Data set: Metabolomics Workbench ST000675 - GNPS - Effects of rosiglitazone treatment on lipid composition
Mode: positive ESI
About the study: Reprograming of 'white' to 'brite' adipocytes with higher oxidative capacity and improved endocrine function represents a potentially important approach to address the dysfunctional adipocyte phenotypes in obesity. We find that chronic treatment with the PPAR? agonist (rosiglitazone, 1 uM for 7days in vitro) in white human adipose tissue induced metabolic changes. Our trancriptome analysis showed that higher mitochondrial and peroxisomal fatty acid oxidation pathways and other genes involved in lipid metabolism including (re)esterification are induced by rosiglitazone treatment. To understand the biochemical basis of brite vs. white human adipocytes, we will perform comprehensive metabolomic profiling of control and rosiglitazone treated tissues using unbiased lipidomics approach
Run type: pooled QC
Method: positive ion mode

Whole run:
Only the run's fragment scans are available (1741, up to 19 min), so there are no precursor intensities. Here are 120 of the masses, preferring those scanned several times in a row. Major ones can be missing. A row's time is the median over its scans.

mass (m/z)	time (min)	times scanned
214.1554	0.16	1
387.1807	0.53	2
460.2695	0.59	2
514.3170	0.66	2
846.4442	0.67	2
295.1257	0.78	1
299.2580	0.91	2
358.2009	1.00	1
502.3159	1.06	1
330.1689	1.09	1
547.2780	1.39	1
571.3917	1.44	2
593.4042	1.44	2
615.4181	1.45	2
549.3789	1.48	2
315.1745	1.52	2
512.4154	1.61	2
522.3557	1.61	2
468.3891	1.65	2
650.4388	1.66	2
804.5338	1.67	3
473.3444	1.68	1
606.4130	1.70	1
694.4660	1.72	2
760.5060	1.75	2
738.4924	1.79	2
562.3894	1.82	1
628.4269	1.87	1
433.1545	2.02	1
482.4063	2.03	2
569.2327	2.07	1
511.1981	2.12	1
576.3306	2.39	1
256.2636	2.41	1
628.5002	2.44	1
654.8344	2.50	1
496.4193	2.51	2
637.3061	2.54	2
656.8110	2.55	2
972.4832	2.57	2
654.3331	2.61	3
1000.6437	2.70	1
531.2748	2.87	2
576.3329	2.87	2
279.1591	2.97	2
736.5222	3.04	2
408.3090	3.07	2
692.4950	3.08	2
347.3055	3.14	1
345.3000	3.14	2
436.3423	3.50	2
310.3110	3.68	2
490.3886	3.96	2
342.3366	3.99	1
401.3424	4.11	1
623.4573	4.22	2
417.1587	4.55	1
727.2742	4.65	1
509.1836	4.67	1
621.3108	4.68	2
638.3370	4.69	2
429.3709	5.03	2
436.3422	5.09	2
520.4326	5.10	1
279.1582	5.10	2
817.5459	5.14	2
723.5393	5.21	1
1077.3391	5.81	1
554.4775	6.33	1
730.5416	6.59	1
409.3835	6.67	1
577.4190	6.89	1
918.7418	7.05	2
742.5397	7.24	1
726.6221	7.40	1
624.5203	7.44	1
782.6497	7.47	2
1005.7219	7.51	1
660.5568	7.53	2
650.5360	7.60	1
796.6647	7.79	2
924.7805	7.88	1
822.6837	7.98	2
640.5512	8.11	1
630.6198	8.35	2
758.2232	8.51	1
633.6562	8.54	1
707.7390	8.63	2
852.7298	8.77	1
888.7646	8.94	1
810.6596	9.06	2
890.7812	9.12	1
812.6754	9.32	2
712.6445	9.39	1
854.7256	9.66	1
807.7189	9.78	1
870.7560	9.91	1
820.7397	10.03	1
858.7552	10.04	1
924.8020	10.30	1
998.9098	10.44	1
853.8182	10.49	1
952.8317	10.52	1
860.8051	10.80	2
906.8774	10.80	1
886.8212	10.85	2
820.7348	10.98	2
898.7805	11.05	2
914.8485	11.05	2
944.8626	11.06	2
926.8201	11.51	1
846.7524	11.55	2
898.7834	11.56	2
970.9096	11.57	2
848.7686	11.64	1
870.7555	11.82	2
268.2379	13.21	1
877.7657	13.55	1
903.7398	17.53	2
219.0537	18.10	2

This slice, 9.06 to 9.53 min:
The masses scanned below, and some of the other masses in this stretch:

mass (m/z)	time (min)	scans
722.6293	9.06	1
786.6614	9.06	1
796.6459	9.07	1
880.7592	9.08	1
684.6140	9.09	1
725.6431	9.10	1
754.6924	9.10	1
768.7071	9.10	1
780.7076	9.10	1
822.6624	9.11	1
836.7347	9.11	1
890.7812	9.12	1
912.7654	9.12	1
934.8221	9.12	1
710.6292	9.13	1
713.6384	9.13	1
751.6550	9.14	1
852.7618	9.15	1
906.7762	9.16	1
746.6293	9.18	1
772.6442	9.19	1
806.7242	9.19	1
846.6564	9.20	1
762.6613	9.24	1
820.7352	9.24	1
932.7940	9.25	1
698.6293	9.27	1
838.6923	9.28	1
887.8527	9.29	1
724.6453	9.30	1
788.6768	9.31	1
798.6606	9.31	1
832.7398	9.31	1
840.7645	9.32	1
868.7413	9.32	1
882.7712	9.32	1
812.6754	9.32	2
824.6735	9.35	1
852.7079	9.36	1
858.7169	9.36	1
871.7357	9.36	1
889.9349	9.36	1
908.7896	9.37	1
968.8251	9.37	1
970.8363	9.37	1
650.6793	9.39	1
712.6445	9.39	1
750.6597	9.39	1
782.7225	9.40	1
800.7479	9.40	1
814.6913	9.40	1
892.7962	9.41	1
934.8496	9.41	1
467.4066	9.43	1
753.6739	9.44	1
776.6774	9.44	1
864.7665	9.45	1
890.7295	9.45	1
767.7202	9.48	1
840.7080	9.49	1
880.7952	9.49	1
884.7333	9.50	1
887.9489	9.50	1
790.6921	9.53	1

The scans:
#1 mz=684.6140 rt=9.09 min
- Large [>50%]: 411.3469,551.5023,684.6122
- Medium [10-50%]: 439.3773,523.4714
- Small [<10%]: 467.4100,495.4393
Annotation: Lipid: TG 38:0 (C41H78O6, [M+NH4]+).
Assigned peaks:
- 684.6122 = C41H82NO6+ (precursor)
- 551.5023 = C35H67O4+
- 523.4714 = C33H63O4+
- 495.4393 = C31H59O4+
- 467.4100 = C29H55O4+
- 439.3773 = C27H51O4+
- 411.3469 = C25H47O4+

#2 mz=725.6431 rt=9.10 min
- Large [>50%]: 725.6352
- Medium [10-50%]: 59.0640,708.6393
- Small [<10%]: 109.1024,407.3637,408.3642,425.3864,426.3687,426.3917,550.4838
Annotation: By mass alone: 109.1024 C8H13+. No confident formula. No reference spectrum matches.

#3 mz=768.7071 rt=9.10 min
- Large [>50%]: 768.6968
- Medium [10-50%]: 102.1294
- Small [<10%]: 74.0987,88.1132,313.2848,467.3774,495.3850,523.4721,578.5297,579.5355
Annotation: Ion formula probably C47H94NO6+. A better scan would help confirm this.

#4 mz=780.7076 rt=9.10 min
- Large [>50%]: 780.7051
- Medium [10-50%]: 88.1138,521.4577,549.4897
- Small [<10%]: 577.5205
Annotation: Composition C48H94NO6+; not identified further. Estimated probability 0.97. Class: Glycerolipids.
Assigned peaks:
- 780.7051 = C48H94NO6+ (precursor)
- 577.5205 = C37H69O4+
- 549.4897 = C35H65O4+
- 521.4577 = C33H61O4+

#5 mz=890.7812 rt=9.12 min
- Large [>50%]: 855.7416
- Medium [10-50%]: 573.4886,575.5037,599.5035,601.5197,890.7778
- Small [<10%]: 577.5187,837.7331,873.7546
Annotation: Ion C55H104NO7+, likely [M+NH4]+ of C55H100O7; structure open. Estimated probability 0.97. Class: Glycerolipids.
Assigned peaks:
- 890.7778 = C55H104NO7+ (precursor)
- 873.7546 = C55H101O7+ (loss of NH3)
- 855.7416 = C55H99O6+ (loss of H2O + NH3)
- 837.7331 = C55H97O5+ (loss of 2 H2O + NH3)
- 601.5197 = C39H69O4+
- 577.5187 = C37H69O4+
- 575.5037 = C37H67O4+
- 573.4886 = C37H65O4+

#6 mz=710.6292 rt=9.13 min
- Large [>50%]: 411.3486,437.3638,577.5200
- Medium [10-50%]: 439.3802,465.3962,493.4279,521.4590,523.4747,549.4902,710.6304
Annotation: Lipid: TG 40:1 (C43H80O6, [M+NH4]+).
Assigned peaks:
- 710.6304 = C43H84NO6+ (precursor)
- 577.5200 = C37H69O4+
- 549.4902 = C35H65O4+
- 523.4747 = C33H63O4+
- 521.4590 = C33H61O4+
- 493.4279 = C31H57O4+
- 465.3962 = C29H53O4+
- 439.3802 = C27H51O4+
- 437.3638 = C27H49O4+
- 411.3486 = C25H47O4+

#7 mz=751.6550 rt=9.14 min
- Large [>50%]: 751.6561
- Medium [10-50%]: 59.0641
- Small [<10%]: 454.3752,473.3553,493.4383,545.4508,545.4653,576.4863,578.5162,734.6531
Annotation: Ion formula probably C45H87N2O6+. Another ion of the same compound would help confirm this.

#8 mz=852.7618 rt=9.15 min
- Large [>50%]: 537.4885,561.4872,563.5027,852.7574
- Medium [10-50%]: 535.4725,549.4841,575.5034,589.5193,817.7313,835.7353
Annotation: Mass differences fit NH3 to 835.7353, H2O + NH3 to 817.7313. No confident formula. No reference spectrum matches.

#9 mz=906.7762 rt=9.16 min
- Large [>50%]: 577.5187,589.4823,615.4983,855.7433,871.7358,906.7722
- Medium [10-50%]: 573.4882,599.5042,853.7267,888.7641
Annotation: Composition C55H104NO8+; not identified further. Estimated probability 1.00. Class: Glycerolipids.
Assigned peaks:
- 906.7722 = C55H104NO8+ (precursor)
- 888.7641 = C55H102NO7+ (loss of H2O)
- 871.7358 = C55H99O7+ (loss of H2O + NH3)
- 853.7267 = C55H97O6+ (loss of 2 H2O + NH3)
- 589.4823 = C37H65O5+
- 577.5187 = C37H69O4+
- 573.4882 = C37H65O4+

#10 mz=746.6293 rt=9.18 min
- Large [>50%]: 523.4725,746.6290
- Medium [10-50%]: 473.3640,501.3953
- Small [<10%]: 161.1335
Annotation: Ion C46H84NO6+, likely [M+NH4]+ of C46H80O6; structure open. Estimated probability 0.94. Class: Glycerolipids.
Possible structures for C46H80O6 [M+NH4]+ (probability):
- CCCCCCCCCCCCCCCC(=O)OCC(COC(=O)CCCCCCCCCCCCC)OC(=O)C(C)c1ccc(CC(C)C)cc1 (in silico) 0.15
- CCCCCCCCCCCCCCCC(=O)OCC(COC(=O)C(C)c1ccc(CC(C)C)cc1)OC(=O)CCCCCCCCCCCCC (in silico) 0.04
- other 0.81
Assigned peaks:
- 746.6290 = C46H84NO6+ (precursor)
- 523.4725 = C33H63O4+
- 501.3953 = C32H53O4+
- 473.3640 = C30H49O4+
- 161.1335 = C12H17+

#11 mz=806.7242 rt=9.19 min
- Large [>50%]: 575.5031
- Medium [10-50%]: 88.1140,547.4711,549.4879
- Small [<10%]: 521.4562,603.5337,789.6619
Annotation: Ion C50H96NO6+, likely [M+NH4]+ of C50H92O6; structure open. Estimated probability 0.96. Class: Glycerolipids.
Assigned peaks:
- 603.5337 = C39H71O4+
- 575.5031 = C37H67O4+
- 549.4879 = C35H65O4+
- 547.4711 = C35H63O4+
- 521.4562 = C33H61O4+

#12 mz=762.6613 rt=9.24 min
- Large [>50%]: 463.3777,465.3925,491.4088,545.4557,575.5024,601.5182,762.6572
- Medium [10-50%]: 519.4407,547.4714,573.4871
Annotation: triacylglycerol; TG 44:3; C47H84O6; [M+NH4]+.
Assigned peaks:
- 762.6572 = C47H88NO6+ (precursor)
- 601.5182 = C39H69O4+
- 575.5024 = C37H67O4+
- 573.4871 = C37H65O4+
- 547.4714 = C35H63O4+
- 545.4557 = C35H61O4+
- 519.4407 = C33H59O4+
- 491.4088 = C31H55O4+
- 465.3925 = C29H53O4+
- 463.3777 = C29H51O4+

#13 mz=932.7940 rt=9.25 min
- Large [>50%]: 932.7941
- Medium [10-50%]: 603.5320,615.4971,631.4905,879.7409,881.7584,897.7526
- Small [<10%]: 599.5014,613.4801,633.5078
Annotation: Ion formula probably C57H106NO8+.
Assigned peaks:
- 932.7941 = C57H106NO8+ (precursor)
- 897.7526 = C57H101O7+ (loss of H2O + NH3)
- 879.7409 = C57H99O6+ (loss of 2 H2O + NH3)
- 633.5078 = C39H69O6+
- 631.4905 = C39H67O6+
- 615.4971 = C39H67O5+
- 603.5320 = C39H71O4+
- 599.5014 = C39H67O4+

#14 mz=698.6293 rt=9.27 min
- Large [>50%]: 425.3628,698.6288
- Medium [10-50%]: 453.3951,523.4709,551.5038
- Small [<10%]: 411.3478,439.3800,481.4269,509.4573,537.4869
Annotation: Level 3: TG 39:0 | C42H80O6 | [M+NH4]+.
Assigned peaks:
- 698.6288 = C42H84NO6+ (precursor)
- 551.5038 = C35H67O4+
- 537.4869 = C34H65O4+
- 523.4709 = C33H63O4+
- 509.4573 = C32H61O4+
- 481.4269 = C30H57O4+
- 453.3951 = C28H53O4+
- 439.3800 = C27H51O4+
- 425.3628 = C26H49O4+
- 411.3478 = C25H47O4+

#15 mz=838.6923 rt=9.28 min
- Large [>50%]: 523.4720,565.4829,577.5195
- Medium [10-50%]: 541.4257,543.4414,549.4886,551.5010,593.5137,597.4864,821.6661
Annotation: Lipid: TG 50:7 (C53H88O6, [M+NH4]+).
Assigned peaks:
- 821.6661 = C53H89O6+ (loss of NH3)
- 597.4864 = C39H65O4+
- 593.5137 = C37H69O5+
- 577.5195 = C37H69O4+
- 565.4829 = C35H65O5+
- 551.5010 = C35H67O4+
- 549.4886 = C35H65O4+
- 543.4414 = C35H59O4+
- 541.4257 = C35H57O4+
- 523.4720 = C33H63O4+

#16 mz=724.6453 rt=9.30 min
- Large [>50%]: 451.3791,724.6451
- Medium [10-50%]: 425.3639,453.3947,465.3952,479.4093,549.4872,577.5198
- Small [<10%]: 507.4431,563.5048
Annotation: Level 3: TG 41:1 | C44H82O6 | [M+NH4]+.
Assigned peaks:
- 724.6451 = C44H86NO6+ (precursor)
- 577.5198 = C37H69O4+
- 563.5048 = C36H67O4+
- 549.4872 = C35H65O4+
- 507.4431 = C32H59O4+
- 479.4093 = C30H55O4+
- 465.3952 = C29H53O4+
- 453.3947 = C28H53O4+
- 451.3791 = C28H51O4+
- 425.3639 = C26H49O4+

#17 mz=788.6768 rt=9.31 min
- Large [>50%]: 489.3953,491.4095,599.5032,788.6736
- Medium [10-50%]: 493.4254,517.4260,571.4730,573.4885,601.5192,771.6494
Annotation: Level 3: TG 46:4 | C49H86O6 | [M+NH4]+. Sum composition; the individual chains are not resolved.
Assigned peaks:
- 788.6736 = C49H90NO6+ (precursor)
- 771.6494 = C49H87O6+ (loss of NH3)
- 601.5192 = C39H69O4+
- 599.5032 = C39H67O4+
- 573.4885 = C37H65O4+
- 571.4730 = C37H63O4+
- 517.4260 = C33H57O4+
- 493.4254 = C31H57O4+
- 491.4095 = C31H55O4+
- 489.3953 = C31H53O4+

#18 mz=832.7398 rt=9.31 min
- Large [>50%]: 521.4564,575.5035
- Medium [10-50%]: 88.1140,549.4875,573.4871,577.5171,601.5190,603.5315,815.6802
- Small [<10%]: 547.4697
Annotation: Composition C52H98NO6+; not identified further. Estimated probability 0.97. Class: Glycerolipids.
Assigned peaks:
- 603.5315 = C39H71O4+
- 601.5190 = C39H69O4+
- 577.5171 = C37H69O4+
- 575.5035 = C37H67O4+
- 573.4871 = C37H65O4+
- 549.4875 = C35H65O4+
- 547.4697 = C35H63O4+
- 521.4564 = C33H61O4+

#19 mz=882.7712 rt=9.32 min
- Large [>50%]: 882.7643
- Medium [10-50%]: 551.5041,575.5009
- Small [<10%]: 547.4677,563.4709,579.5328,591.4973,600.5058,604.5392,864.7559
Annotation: No confident formula. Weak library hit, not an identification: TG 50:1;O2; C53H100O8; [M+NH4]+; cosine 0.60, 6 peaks.

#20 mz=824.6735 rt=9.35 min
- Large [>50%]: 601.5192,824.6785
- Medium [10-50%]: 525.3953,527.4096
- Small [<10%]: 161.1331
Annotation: Ion formula probably C52H90NO6+.
Assigned peaks:
- 824.6785 = C52H90NO6+ (precursor)
- 601.5192 = C39H69O4+
- 527.4096 = C34H55O4+
- 525.3953 = C34H53O4+
- 161.1331 = C12H17+

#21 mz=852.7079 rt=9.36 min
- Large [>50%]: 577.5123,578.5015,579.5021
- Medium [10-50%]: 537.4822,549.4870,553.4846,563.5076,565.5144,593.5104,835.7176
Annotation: Ion formula probably C54H94NO6+. A better scan would help confirm this.

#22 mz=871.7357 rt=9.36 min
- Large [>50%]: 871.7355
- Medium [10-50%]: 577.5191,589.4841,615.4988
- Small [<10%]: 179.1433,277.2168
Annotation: Ion formula probably C55H99O7+.
Assigned peaks:
- 871.7355 = C55H99O7+ (precursor)
- 615.4988 = C39H67O5+
- 589.4841 = C37H65O5+
- 577.5191 = C37H69O4+
- 277.2168 = C18H29O2+
- 179.1433 = C12H19O+

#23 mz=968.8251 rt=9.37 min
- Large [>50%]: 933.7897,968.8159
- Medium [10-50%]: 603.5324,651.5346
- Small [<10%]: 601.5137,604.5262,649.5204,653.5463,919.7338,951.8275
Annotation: Ion formula probably C61H108NO7+. What was isolated is the M+2 isotope of that ion.

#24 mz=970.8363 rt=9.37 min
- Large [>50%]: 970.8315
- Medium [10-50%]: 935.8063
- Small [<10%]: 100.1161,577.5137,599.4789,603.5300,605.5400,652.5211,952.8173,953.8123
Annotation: Mass differences fit NH3 to 953.8123, H2O + NH3 to 935.8063. No confident formula. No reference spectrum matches.

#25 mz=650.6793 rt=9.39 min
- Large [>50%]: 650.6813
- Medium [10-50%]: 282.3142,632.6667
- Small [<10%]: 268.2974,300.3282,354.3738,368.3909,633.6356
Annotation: Ion C43H88NO2+, likely [M+H]+ of C43H87NO2; structure open.

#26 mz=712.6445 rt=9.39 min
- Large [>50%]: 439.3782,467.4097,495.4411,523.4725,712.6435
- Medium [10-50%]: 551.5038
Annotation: Lipid: TG 40:0 (C43H82O6, [M+NH4]+).
Assigned peaks:
- 712.6435 = C43H86NO6+ (precursor)
- 551.5038 = C35H67O4+
- 523.4725 = C33H63O4+
- 495.4411 = C31H59O4+
- 467.4097 = C29H55O4+
- 439.3782 = C27H51O4+

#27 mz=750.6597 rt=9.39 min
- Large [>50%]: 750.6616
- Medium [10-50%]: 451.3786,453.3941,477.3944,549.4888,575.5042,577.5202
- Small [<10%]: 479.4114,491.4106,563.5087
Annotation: [M+NH4]+ of TG 43:2, C46H84O6 (rule-based lipid annotation).
Assigned peaks:
- 750.6616 = C46H88NO6+ (precursor)
- 577.5202 = C37H69O4+
- 575.5042 = C37H67O4+
- 563.5087 = C36H67O4+
- 549.4888 = C35H65O4+
- 491.4106 = C31H55O4+
- 479.4114 = C30H55O4+
- 477.3944 = C30H53O4+
- 453.3941 = C28H53O4+
- 451.3786 = C28H51O4+

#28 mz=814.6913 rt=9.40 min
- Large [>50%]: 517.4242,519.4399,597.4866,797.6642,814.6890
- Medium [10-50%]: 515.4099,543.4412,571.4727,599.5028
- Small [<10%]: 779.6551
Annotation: triacylglycerol; TG 48:5; C51H88O6; [M+NH4]+.
Assigned peaks:
- 814.6890 = C51H92NO6+ (precursor)
- 797.6642 = C51H89O6+ (loss of NH3)
- 779.6551 = C51H87O5+ (loss of H2O + NH3)
- 599.5028 = C39H67O4+
- 597.4866 = C39H65O4+
- 571.4727 = C37H63O4+
- 543.4412 = C35H59O4+
- 519.4399 = C33H59O4+
- 517.4242 = C33H57O4+
- 515.4099 = C33H55O4+

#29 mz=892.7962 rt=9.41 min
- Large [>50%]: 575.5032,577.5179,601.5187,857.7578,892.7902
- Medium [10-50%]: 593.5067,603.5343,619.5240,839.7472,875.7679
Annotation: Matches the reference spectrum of TG 52:2;O: C55H102O7, ion [M+NH4]+. Belongs to triacylglycerol.
Assigned peaks:
- 892.7902 = C55H106NO7+ (precursor)
- 857.7578 = C55H101O6+ (loss of H2O + NH3)
- 839.7472 = C55H99O5+ (loss of 2 H2O + NH3)
- 593.5067 = C36H67NO5+•
- 577.5179 = C37H69O4+
- 575.5032 = C37H67O4+

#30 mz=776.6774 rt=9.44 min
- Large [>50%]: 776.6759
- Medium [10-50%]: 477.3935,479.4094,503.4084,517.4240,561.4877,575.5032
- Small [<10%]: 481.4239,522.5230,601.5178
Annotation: Composition C48H90NO6+; not identified further. Estimated probability 0.99. Class: Glycerolipids.
Assigned peaks:
- 776.6759 = C48H90NO6+ (precursor)
- 601.5178 = C39H69O4+
- 575.5032 = C37H67O4+
- 561.4877 = C36H65O4+
- 522.5230 = C34H68NO2+
- 517.4240 = C33H57O4+
- 503.4084 = C32H55O4+
- 481.4239 = C30H57O4+
- 479.4094 = C30H55O4+
- 477.3935 = C30H53O4+

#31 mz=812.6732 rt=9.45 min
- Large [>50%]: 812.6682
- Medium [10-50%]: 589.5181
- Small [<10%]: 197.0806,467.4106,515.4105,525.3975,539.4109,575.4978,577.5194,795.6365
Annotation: Lipid: TG 48:6 (C51H86O6, [M+NH4]+). Sum composition; the individual chains are not resolved.
Assigned peaks:
- 589.5181 = C38H69O4+
- 577.5194 = C37H69O4+
- 539.4109 = C35H55O4+
- 525.3975 = C34H53O4+
- 515.4105 = C33H55O4+
- 467.4106 = C29H55O4+
- 197.0806 = C10H13O4+

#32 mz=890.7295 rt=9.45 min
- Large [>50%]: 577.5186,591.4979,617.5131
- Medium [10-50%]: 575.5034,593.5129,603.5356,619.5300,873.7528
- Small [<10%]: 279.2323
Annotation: Ion formula probably C57H96NO6+.
Assigned peaks:
- 619.5300 = C39H71O5+
- 617.5131 = C39H69O5+
- 603.5356 = C39H71O4+
- 593.5129 = C37H69O5+
- 591.4979 = C37H67O5+
- 577.5186 = C37H69O4+
- 575.5034 = C37H67O4+
- 279.2323 = C18H31O2+

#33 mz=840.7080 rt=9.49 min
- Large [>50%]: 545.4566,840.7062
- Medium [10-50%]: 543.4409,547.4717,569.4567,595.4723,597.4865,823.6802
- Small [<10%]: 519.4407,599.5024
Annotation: [M+NH4]+ of TG 50:6, C53H90O6 (rule-based lipid annotation). Sum composition; the individual chains are not resolved.
Assigned peaks:
- 840.7062 = C53H94NO6+ (precursor)
- 823.6802 = C53H91O6+ (loss of NH3)
- 599.5024 = C39H67O4+
- 597.4865 = C39H65O4+
- 595.4723 = C39H63O4+
- 569.4567 = C37H61O4+
- 547.4717 = C35H63O4+
- 545.4566 = C35H61O4+
- 543.4409 = C35H59O4+
- 519.4407 = C33H59O4+

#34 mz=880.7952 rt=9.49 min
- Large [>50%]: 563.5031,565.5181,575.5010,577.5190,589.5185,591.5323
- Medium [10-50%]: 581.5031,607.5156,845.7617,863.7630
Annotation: Ion formula probably C54H106NO7+. Estimated probability 0.80. Class: Glycerolipids.
Assigned peaks:
- 845.7617 = C54H101O6+ (loss of H2O + NH3)
- 607.5156 = C37H69NO5+•
- 591.5323 = C38H71O4+
- 577.5190 = C37H69O4+
- 565.5181 = C36H69O4+
- 563.5031 = C36H67O4+

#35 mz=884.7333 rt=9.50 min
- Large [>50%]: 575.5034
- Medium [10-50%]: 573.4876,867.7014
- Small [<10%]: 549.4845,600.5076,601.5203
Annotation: Composition C55H98NO7+; not identified further. Estimated probability 0.99. Class: Glycerolipids.
Assigned peaks:
- 601.5203 = C39H69O4+
- 575.5034 = C37H67O4+
- 573.4876 = C37H65O4+

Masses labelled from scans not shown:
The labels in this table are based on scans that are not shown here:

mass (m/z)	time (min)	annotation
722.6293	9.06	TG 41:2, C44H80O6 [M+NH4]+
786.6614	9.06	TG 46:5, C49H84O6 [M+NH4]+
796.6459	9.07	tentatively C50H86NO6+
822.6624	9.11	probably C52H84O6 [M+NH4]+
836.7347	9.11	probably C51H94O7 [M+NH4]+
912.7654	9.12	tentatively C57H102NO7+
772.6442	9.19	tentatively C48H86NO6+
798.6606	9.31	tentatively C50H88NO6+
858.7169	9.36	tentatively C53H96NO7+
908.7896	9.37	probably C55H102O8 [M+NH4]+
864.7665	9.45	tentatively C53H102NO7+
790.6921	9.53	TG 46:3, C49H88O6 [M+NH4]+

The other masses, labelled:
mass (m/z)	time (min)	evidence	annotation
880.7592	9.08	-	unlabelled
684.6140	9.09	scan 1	TG 38:0, C41H78O6 [M+NH4]+
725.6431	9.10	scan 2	unlabelled
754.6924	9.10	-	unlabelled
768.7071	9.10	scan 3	tentatively C47H94NO6+
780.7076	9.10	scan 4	C48H94NO6+
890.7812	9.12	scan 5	probably C55H100O7 [M+NH4]+
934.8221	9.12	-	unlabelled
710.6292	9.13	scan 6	TG 40:1, C43H80O6 [M+NH4]+
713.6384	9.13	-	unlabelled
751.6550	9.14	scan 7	tentatively C45H87N2O6+
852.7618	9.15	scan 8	unlabelled
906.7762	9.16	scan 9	C55H104NO8+
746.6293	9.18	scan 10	probably C46H80O6 [M+NH4]+
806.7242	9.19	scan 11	probably C50H92O6 [M+NH4]+
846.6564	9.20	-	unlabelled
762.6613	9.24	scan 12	TG 44:3, C47H84O6 [M+NH4]+
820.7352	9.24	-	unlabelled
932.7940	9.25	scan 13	tentatively C57H106NO8+
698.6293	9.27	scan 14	TG 39:0, C42H80O6 [M+NH4]+
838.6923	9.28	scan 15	TG 50:7, C53H88O6 [M+NH4]+
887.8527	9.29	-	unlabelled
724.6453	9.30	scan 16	TG 41:1, C44H82O6 [M+NH4]+
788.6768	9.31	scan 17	TG 46:4, C49H86O6 [M+NH4]+
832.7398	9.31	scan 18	C52H98NO6+
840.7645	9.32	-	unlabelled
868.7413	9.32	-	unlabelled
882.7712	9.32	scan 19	unlabelled
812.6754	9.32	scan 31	TG 48:6, C51H86O6 [M+NH4]+
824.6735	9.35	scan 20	tentatively C52H90NO6+
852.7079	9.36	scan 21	tentatively C54H94NO6+
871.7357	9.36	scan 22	tentatively C55H99O7+
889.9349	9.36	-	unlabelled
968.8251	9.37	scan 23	perhaps an isotope peak of C61H108NO7+
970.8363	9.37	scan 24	unlabelled
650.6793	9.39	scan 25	probably C43H87NO2 [M+H]+
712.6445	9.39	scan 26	TG 40:0, C43H82O6 [M+NH4]+
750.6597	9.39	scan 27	TG 43:2, C46H84O6 [M+NH4]+
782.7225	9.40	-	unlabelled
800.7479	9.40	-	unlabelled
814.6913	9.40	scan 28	TG 48:5, C51H88O6 [M+NH4]+
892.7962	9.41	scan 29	putatively TG 52:2;O, C55H102O7 [M+NH4]+
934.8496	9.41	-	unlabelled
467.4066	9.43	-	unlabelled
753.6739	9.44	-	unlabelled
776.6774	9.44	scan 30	C48H90NO6+
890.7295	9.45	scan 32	tentatively C57H96NO6+
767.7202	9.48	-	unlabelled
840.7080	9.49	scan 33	TG 50:6, C53H90O6 [M+NH4]+
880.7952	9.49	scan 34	tentatively C54H106NO7+
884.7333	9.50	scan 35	C55H98NO7+
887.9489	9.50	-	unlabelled